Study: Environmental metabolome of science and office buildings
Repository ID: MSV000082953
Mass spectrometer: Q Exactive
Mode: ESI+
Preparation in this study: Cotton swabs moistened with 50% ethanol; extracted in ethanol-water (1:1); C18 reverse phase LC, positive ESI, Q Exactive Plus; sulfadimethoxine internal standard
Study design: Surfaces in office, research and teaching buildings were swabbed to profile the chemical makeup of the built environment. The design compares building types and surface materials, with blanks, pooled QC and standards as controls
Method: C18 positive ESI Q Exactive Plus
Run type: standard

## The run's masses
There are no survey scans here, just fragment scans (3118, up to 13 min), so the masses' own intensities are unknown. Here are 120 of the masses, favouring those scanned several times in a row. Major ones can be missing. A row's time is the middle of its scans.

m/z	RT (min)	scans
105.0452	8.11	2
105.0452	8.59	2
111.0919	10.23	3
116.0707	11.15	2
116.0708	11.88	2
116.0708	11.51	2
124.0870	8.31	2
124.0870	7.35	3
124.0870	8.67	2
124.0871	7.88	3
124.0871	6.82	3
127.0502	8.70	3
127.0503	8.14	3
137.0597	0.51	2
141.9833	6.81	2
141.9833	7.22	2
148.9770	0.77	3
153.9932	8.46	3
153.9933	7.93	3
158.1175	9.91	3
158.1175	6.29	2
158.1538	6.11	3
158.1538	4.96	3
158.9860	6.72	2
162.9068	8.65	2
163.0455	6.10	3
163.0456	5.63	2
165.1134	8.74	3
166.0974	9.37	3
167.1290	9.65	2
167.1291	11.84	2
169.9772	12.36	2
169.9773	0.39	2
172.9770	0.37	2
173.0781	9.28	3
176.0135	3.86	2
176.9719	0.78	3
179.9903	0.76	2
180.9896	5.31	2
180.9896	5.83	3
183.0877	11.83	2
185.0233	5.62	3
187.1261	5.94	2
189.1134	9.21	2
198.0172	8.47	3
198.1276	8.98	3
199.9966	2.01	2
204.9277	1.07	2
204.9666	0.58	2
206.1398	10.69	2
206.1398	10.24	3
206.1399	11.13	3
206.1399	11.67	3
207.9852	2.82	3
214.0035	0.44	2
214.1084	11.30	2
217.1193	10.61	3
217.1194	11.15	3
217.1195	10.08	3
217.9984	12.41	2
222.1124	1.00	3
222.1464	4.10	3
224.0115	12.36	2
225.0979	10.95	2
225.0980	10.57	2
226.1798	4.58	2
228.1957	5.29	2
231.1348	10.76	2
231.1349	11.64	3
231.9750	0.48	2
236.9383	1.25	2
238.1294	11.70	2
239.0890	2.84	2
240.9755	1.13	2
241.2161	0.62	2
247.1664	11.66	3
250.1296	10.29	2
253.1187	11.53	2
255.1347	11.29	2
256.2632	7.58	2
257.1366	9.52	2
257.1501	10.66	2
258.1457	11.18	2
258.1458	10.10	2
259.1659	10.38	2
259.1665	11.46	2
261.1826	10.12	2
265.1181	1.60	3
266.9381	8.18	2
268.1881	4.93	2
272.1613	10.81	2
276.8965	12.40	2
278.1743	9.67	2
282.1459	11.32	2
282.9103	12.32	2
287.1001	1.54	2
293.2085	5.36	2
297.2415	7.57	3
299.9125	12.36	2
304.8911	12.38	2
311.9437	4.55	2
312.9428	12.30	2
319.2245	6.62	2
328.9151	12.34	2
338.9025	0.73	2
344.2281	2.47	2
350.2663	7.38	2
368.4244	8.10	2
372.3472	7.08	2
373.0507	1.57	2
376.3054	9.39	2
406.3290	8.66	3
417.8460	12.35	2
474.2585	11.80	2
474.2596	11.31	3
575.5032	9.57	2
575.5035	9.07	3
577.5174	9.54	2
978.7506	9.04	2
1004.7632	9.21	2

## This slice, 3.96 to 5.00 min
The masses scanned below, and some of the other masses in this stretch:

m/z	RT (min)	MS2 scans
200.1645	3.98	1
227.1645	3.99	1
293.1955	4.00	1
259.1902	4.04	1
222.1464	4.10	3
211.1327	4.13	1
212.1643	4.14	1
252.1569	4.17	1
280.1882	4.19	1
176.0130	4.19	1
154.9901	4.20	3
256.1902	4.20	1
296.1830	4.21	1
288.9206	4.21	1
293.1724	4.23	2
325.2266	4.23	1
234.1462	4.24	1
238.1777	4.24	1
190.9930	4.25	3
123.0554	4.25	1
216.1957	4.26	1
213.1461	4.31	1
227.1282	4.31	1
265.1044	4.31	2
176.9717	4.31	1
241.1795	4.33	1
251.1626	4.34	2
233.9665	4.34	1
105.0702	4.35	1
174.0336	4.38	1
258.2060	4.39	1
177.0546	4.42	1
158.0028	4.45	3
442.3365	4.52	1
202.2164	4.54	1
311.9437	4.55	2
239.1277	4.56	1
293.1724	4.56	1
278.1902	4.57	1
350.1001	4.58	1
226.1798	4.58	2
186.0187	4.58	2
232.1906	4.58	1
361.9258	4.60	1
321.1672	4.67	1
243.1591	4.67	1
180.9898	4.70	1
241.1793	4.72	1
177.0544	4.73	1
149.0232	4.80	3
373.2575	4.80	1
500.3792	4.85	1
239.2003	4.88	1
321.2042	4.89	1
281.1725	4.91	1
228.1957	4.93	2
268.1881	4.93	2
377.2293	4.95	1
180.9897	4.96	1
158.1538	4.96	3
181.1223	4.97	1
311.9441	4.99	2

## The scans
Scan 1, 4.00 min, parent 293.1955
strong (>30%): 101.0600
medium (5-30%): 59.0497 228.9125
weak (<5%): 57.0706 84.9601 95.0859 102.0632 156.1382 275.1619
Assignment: Likely formula C14H28O6 ([M+H]+, ion C14H29O6+).
Peak assignments:
  59.0497: C3H7O+
  101.0600: C5H9O2+

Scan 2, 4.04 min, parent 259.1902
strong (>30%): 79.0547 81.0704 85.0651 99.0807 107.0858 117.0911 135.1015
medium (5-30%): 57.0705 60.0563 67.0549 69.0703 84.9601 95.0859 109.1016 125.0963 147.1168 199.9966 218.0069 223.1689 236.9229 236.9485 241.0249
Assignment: Likely formula C14H26O4 ([M+H]+, ion C14H27O4+).
Peak assignments:
  57.0705: C4H9+
  67.0549: C5H7+
  69.0703: C5H9+
  79.0547: C6H7+
  81.0704: C6H9+
  85.0651: C5H9O+
  95.0859: C7H11+
  99.0807: C6H11O+
  107.0858: C8H11+
  109.1016: C8H13+
  117.0911: C6H13O2+
  125.0963: C8H13O+
  135.1015: C6H15O3+
  147.1168: C11H15+
  223.1689: C14H23O2+ loss of 2 H2O

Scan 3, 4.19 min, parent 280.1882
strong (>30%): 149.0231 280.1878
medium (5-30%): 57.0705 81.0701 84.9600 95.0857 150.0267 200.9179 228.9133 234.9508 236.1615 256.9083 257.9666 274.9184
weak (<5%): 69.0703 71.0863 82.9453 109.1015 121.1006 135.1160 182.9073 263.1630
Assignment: Ion formula C14H27NNaO3+; adduct and structure open. Another ion of the same compound would help confirm this.

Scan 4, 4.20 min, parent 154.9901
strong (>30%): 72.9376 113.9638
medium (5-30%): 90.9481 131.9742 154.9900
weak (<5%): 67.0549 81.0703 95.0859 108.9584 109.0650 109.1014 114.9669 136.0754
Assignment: Reads as inorganic or metal-containing ion.

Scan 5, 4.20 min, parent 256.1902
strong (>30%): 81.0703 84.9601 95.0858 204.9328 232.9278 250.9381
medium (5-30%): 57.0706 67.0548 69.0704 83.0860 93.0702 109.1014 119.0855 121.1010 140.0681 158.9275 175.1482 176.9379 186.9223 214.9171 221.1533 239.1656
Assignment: Ion formula C14H26NO3+; adduct and structure open.
Peak assignments:
  57.0706: C4H9+
  67.0548: C5H7+
  69.0704: C5H9+
  81.0703: C6H9+
  83.0860: C6H11+
  93.0702: C7H9+
  95.0858: C7H11+
  109.1014: C8H13+
  119.0855: C9H11+
  121.1010: C9H13+
  175.1482: C13H19+
  221.1533: C14H21O2+ loss of H2O + NH3

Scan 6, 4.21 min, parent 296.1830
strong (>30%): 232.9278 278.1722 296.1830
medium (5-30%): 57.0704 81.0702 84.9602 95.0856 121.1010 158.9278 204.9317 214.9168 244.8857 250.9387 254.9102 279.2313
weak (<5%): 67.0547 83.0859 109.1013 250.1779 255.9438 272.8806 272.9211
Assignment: Best ion formula, uncertain: C14H27NNaO4+. Another ion of the same compound would help confirm this.

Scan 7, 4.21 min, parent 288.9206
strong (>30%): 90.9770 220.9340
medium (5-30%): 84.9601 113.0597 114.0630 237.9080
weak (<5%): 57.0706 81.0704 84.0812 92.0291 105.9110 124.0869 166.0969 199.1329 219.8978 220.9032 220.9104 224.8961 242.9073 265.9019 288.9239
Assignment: Reads as inorganic or metal-containing ion.

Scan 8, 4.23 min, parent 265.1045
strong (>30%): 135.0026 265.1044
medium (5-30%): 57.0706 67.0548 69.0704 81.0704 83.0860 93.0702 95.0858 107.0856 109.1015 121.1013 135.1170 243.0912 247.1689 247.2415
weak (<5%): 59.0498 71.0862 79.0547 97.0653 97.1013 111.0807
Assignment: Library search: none. No formula scored well. Fragments with one fitting formula: 135.1170 C10H15+, 121.1013 C9H13+, 111.0807 C7H11O+, 109.1015 C8H13+, 107.0856 C8H11+, 97.1013 C7H13+, 97.0653 C6H9O+, 95.0858 C7H11+, 93.0702 C7H9+, 83.0860 C6H11+, 81.0704 C6H9+, 79.0547 C6H7+, 71.0862 C5H11+, 69.0704 C5H9+, 67.0548 C5H7+, 59.0498 C3H7O+, 57.0706 C4H9+.

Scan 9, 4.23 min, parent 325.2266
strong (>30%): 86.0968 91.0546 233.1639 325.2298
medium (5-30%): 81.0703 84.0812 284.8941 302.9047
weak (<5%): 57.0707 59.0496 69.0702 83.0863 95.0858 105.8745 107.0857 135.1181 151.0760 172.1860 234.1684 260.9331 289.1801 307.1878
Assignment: Likely Denatonium, CC[N+](CC)(CC(=O)Nc1c(C)cccc1C)Cc1ccccc1 (C21H29N2O, [M]+). Class: Carboxylic acids and derivatives.
Peak assignments:
  57.0707: C4H9+
  81.0703: C6H9+
  84.0812: C5H10N+
  86.0968: C5H12N+
  91.0546: C7H7+ benzyl/tropylium
  325.2298: precursor
Structure candidates for C21H29N2O [M]+, most likely first:
  Denatonium, CC[N+](CC)(CC(=O)Nc1c(C)cccc1C)Cc1ccccc1: 0.89
  not listed: 0.11

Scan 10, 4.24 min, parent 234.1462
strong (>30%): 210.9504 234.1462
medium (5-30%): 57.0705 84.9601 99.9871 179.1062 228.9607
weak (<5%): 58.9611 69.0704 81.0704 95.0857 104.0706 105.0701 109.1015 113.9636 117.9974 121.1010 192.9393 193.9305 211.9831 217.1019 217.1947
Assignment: Ion formula C12H21NNaO2+; adduct and structure open. Another ion of the same compound would help confirm this. Much of the strong signal is not assigned to this ion.

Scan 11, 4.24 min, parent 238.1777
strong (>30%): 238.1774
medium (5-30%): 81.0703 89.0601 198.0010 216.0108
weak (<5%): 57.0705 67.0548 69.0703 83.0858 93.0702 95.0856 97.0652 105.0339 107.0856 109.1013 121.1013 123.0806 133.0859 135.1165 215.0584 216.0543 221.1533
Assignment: Ion formula C12H25NNaO2+; adduct and structure open. Another ion of the same compound would help confirm this.
Peak assignments:
  57.0705: C4H9+
  67.0548: C5H7+
  69.0703: C5H9+
  81.0703: C6H9+
  83.0858: C6H11+
  93.0702: C7H9+
  95.0856: C7H11+
  97.0652: C6H9O+
  107.0856: C8H11+
  109.1013: C8H13+
  121.1013: C9H13+
  123.0806: C8H11O+
  135.1165: C10H15+
  238.1774: precursor

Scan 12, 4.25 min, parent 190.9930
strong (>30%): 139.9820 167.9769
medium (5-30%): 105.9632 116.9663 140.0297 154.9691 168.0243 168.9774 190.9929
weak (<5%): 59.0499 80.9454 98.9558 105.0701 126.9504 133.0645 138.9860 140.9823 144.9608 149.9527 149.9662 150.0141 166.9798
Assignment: Reads as inorganic or metal-containing ion.

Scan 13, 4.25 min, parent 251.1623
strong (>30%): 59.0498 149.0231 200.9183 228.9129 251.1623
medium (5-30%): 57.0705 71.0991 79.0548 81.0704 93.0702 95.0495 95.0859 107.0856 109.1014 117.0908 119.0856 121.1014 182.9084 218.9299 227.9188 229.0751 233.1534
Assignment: Best ion formula, uncertain: C13H24NaO3+. A better scan would help confirm this.
Peak assignments:
  57.0705: C4H9+
  59.0498: C3H7O+
  79.0548: C6H7+
  81.0704: C6H9+
  93.0702: C7H9+
  95.0495: C6H7O+
  95.0859: C7H11+
  107.0856: C8H11+
  109.1014: C8H13+
  117.0908: C6H13O2+
  119.0856: C9H11+
  121.1014: C9H13+
  251.1623: precursor

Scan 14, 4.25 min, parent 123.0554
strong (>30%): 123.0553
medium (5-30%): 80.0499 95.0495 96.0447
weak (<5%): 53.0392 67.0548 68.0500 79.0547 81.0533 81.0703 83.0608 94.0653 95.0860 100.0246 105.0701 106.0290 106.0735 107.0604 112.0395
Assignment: Likely Nicotinamide, NC(=O)c1cccnc1 (C6H6N2O, [M+H]+). Class: Pyridines and derivatives.
Peak assignments:
  53.0392: C4H5+ loss of C2H2N2O
  67.0548: C5H7+ loss of CN2O
  80.0499: C5H6N+ loss of HNCO
  96.0447: C5H6NO+ loss of HCN
  106.0290: C6H4NO+ loss of NH3
  123.0553: precursor
Structure candidates for C6H6N2O [M+H]+, most likely first:
  Nicotinamide, NC(=O)c1cccnc1: 0.84
  not listed: 0.16

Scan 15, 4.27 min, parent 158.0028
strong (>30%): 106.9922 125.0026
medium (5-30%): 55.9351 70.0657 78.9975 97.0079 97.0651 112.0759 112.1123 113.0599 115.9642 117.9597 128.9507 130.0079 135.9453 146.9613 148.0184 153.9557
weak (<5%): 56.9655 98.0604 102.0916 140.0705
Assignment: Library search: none. No formula scored well. Losses from the precursor: CO to 130.0079.

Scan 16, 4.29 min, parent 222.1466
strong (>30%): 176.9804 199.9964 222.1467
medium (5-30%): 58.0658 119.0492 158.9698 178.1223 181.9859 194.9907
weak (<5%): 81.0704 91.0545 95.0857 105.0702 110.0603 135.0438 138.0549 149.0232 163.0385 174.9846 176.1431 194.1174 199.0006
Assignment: Best ion formula, uncertain: C11H21NNaO2+. Much of the strong signal is not assigned to this ion.

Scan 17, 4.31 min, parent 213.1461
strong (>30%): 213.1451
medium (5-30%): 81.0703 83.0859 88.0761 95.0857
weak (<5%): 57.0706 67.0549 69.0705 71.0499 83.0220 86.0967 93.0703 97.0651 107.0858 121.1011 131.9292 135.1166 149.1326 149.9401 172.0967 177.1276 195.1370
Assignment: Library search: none. No formula scored well. Losses from the precursor: H2O to 195.1370. Fragments with one fitting formula: 57.0706 C4H9+.

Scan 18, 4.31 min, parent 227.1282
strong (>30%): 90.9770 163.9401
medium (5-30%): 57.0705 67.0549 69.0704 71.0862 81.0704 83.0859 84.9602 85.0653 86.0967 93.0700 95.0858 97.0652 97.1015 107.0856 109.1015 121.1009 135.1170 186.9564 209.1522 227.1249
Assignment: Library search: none. No formula scored well. Losses from the precursor: C5H8O4 to 95.0858, C6H10O4 to 81.0704. Fragments with one fitting formula: 135.1170 C10H15+, 121.1009 C9H13+, 109.1015 C8H13+, 107.0856 C8H11+, 97.1015 C7H13+, 97.0652 C6H9O+, 95.0858 C7H11+, 93.0700 C7H9+, 86.0967 C5H12N+, 85.0653 C5H9O+, 83.0859 C6H11+, 81.0704 C6H9+, 71.0862 C5H11+, 69.0704 C5H9+, 67.0549 C5H7+, 57.0705 C4H9+.

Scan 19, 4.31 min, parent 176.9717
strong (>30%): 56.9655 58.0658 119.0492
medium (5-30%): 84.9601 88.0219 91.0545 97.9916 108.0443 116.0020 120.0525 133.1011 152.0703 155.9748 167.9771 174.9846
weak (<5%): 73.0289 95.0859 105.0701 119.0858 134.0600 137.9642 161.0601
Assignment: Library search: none. No formula scored well.

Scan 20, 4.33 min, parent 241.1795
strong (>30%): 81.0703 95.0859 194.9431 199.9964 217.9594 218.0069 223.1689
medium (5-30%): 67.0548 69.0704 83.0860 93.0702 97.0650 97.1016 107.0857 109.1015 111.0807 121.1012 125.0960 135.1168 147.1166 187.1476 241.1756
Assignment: Best ion formula, uncertain: C14H25O3+. A better scan would help confirm this.
Peak assignments:
  67.0548: C5H7+
  69.0704: C5H9+
  81.0703: C6H9+
  83.0860: C6H11+
  93.0702: C7H9+
  95.0859: C7H11+
  97.0650: C6H9O+
  97.1016: C7H13+
  107.0857: C8H11+
  109.1015: C8H13+
  111.0807: C7H11O+
  121.1012: C9H13+
  125.0960: C8H13O+
  135.1168: C10H15+
  147.1166: C11H15+
  187.1476: C14H19+ loss of 3 H2O
  223.1689: C14H23O2+ loss of H2O
Structure candidates for C14H24O3 [M+H]+, most likely first:
  oxacyclopentadecane-2,11-dione, O=C1CCCCCCCCC(=O)OCCCC1: 0.06
  oxacyclopentadecane-2,6-dione, O=C1CCCCCCCCCOC(=O)CCC1: 0.03
  oxacyclopentadecane-2,12-dione, O=C1CCCCCCCCCC(=O)OCCC1: 0.03
  not listed: 0.88

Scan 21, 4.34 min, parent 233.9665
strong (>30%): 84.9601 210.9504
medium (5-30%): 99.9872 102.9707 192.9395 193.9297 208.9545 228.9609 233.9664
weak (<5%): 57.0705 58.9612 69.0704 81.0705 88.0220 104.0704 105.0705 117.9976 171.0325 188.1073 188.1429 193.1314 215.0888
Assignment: Reads as inorganic or metal-containing ion.

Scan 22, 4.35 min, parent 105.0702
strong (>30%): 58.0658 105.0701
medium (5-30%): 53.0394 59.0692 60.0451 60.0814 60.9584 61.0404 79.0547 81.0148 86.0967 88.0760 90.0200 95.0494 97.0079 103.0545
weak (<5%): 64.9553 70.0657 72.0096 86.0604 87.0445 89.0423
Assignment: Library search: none. No formula scored well. Fragments with one fitting formula: 103.0545 C8H7+, 79.0547 C6H7+.

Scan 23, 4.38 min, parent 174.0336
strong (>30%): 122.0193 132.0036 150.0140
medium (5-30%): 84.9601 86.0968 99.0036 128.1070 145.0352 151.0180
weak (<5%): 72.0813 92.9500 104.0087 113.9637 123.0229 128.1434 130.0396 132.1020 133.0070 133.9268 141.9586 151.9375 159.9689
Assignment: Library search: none. No formula scored well.

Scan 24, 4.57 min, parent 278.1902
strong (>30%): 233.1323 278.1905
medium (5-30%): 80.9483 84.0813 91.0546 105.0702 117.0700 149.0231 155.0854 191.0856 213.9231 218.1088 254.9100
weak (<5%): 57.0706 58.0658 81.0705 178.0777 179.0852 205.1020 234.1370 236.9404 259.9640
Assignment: Ion formula C20H24N+; adduct and structure open. Class: Dibenzocycloheptenes.
Peak assignments:
  57.0706: C4H9+
  58.0658: C3H8N+
  81.0705: C6H9+
  84.0813: C5H10N+
  91.0546: C7H7+
  105.0702: C8H9+
  117.0700: C9H9+
  155.0854: C12H11+
  179.0852: C14H11+ loss of C6H13N
  191.0856: C15H11+ loss of C5H13N
  205.1020: C16H13+ loss of C4H11N
  218.1088: C17H14+•
  233.1323: C18H17+ loss of C2H7N
  278.1905: precursor

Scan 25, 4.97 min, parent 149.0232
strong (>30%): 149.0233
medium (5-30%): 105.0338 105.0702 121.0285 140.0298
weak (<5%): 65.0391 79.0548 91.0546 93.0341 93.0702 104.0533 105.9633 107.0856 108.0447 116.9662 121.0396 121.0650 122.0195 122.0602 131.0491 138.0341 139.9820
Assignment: Ion formula C8H5O3+; adduct and structure open. May be an in-source fragment.

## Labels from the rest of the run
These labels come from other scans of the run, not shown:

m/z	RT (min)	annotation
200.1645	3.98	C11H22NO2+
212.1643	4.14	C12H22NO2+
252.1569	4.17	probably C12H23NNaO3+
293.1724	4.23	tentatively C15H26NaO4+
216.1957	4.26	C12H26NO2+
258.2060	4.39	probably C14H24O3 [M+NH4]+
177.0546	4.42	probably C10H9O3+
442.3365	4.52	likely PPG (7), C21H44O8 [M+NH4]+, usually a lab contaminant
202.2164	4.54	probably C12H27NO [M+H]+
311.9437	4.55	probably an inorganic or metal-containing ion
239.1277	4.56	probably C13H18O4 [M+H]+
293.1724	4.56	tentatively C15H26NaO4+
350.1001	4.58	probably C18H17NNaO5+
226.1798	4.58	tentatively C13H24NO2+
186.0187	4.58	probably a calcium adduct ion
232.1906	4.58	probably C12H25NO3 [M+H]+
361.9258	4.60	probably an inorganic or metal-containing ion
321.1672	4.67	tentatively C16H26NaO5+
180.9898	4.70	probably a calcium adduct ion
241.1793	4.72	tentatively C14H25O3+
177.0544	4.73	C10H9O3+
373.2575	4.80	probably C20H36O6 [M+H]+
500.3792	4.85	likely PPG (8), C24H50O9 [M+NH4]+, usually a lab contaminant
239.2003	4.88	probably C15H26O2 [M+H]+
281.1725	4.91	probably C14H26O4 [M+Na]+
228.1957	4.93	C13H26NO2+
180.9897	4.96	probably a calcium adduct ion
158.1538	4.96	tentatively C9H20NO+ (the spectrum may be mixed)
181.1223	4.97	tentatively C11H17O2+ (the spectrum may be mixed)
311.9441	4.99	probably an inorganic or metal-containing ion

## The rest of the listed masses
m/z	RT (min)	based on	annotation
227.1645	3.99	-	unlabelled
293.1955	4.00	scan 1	probably C14H28O6 [M+H]+
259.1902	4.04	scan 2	probably C14H26O4 [M+H]+
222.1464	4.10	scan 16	tentatively C11H21NNaO2+ (the spectrum may be mixed)
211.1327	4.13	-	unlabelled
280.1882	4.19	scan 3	probably C14H27NNaO3+
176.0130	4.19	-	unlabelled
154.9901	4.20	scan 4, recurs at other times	probably an inorganic or metal-containing ion (perhaps background, or a peak's tail)
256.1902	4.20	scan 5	C14H26NO3+
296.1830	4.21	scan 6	tentatively C14H27NNaO4+
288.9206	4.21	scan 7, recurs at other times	probably an inorganic or metal-containing ion (perhaps background, or a peak's tail)
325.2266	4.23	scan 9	likely Denatonium, C21H29N2O [M]+, usually a lab contaminant
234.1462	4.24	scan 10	probably C12H21NNaO2+ (the spectrum may be mixed)
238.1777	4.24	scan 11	probably C12H25NNaO2+
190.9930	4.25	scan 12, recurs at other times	probably an inorganic or metal-containing ion (perhaps background, or a peak's tail)
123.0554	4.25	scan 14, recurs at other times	likely Nicotinamide, C6H6N2O [M+H]+ (perhaps background, or a peak's tail)
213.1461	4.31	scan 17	unlabelled
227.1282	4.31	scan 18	unlabelled
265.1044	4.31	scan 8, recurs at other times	unlabelled (perhaps background, or a peak's tail)
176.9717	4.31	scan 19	unlabelled
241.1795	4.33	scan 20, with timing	probably [M+H]+ of the molecule that gives 258.2060 (C14H24O3)
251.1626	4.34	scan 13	tentatively C13H24NaO3+
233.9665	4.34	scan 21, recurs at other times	probably an inorganic or metal-containing ion (perhaps background, or a peak's tail)
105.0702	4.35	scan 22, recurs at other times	unlabelled (perhaps background, or a peak's tail)
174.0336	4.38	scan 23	unlabelled
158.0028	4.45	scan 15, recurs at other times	unlabelled (perhaps background, or a peak's tail)
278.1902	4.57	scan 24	C20H24N+
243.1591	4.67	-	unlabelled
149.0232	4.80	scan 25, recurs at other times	probably C8H5O3+ (perhaps background, or a peak's tail)
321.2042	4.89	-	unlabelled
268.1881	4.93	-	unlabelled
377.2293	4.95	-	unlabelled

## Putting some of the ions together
- At 4.39 min, 2 masses probably come from one molecule, C14H24O3: 258.2060 [M+NH4]+ and 241.1795 [M+H]+.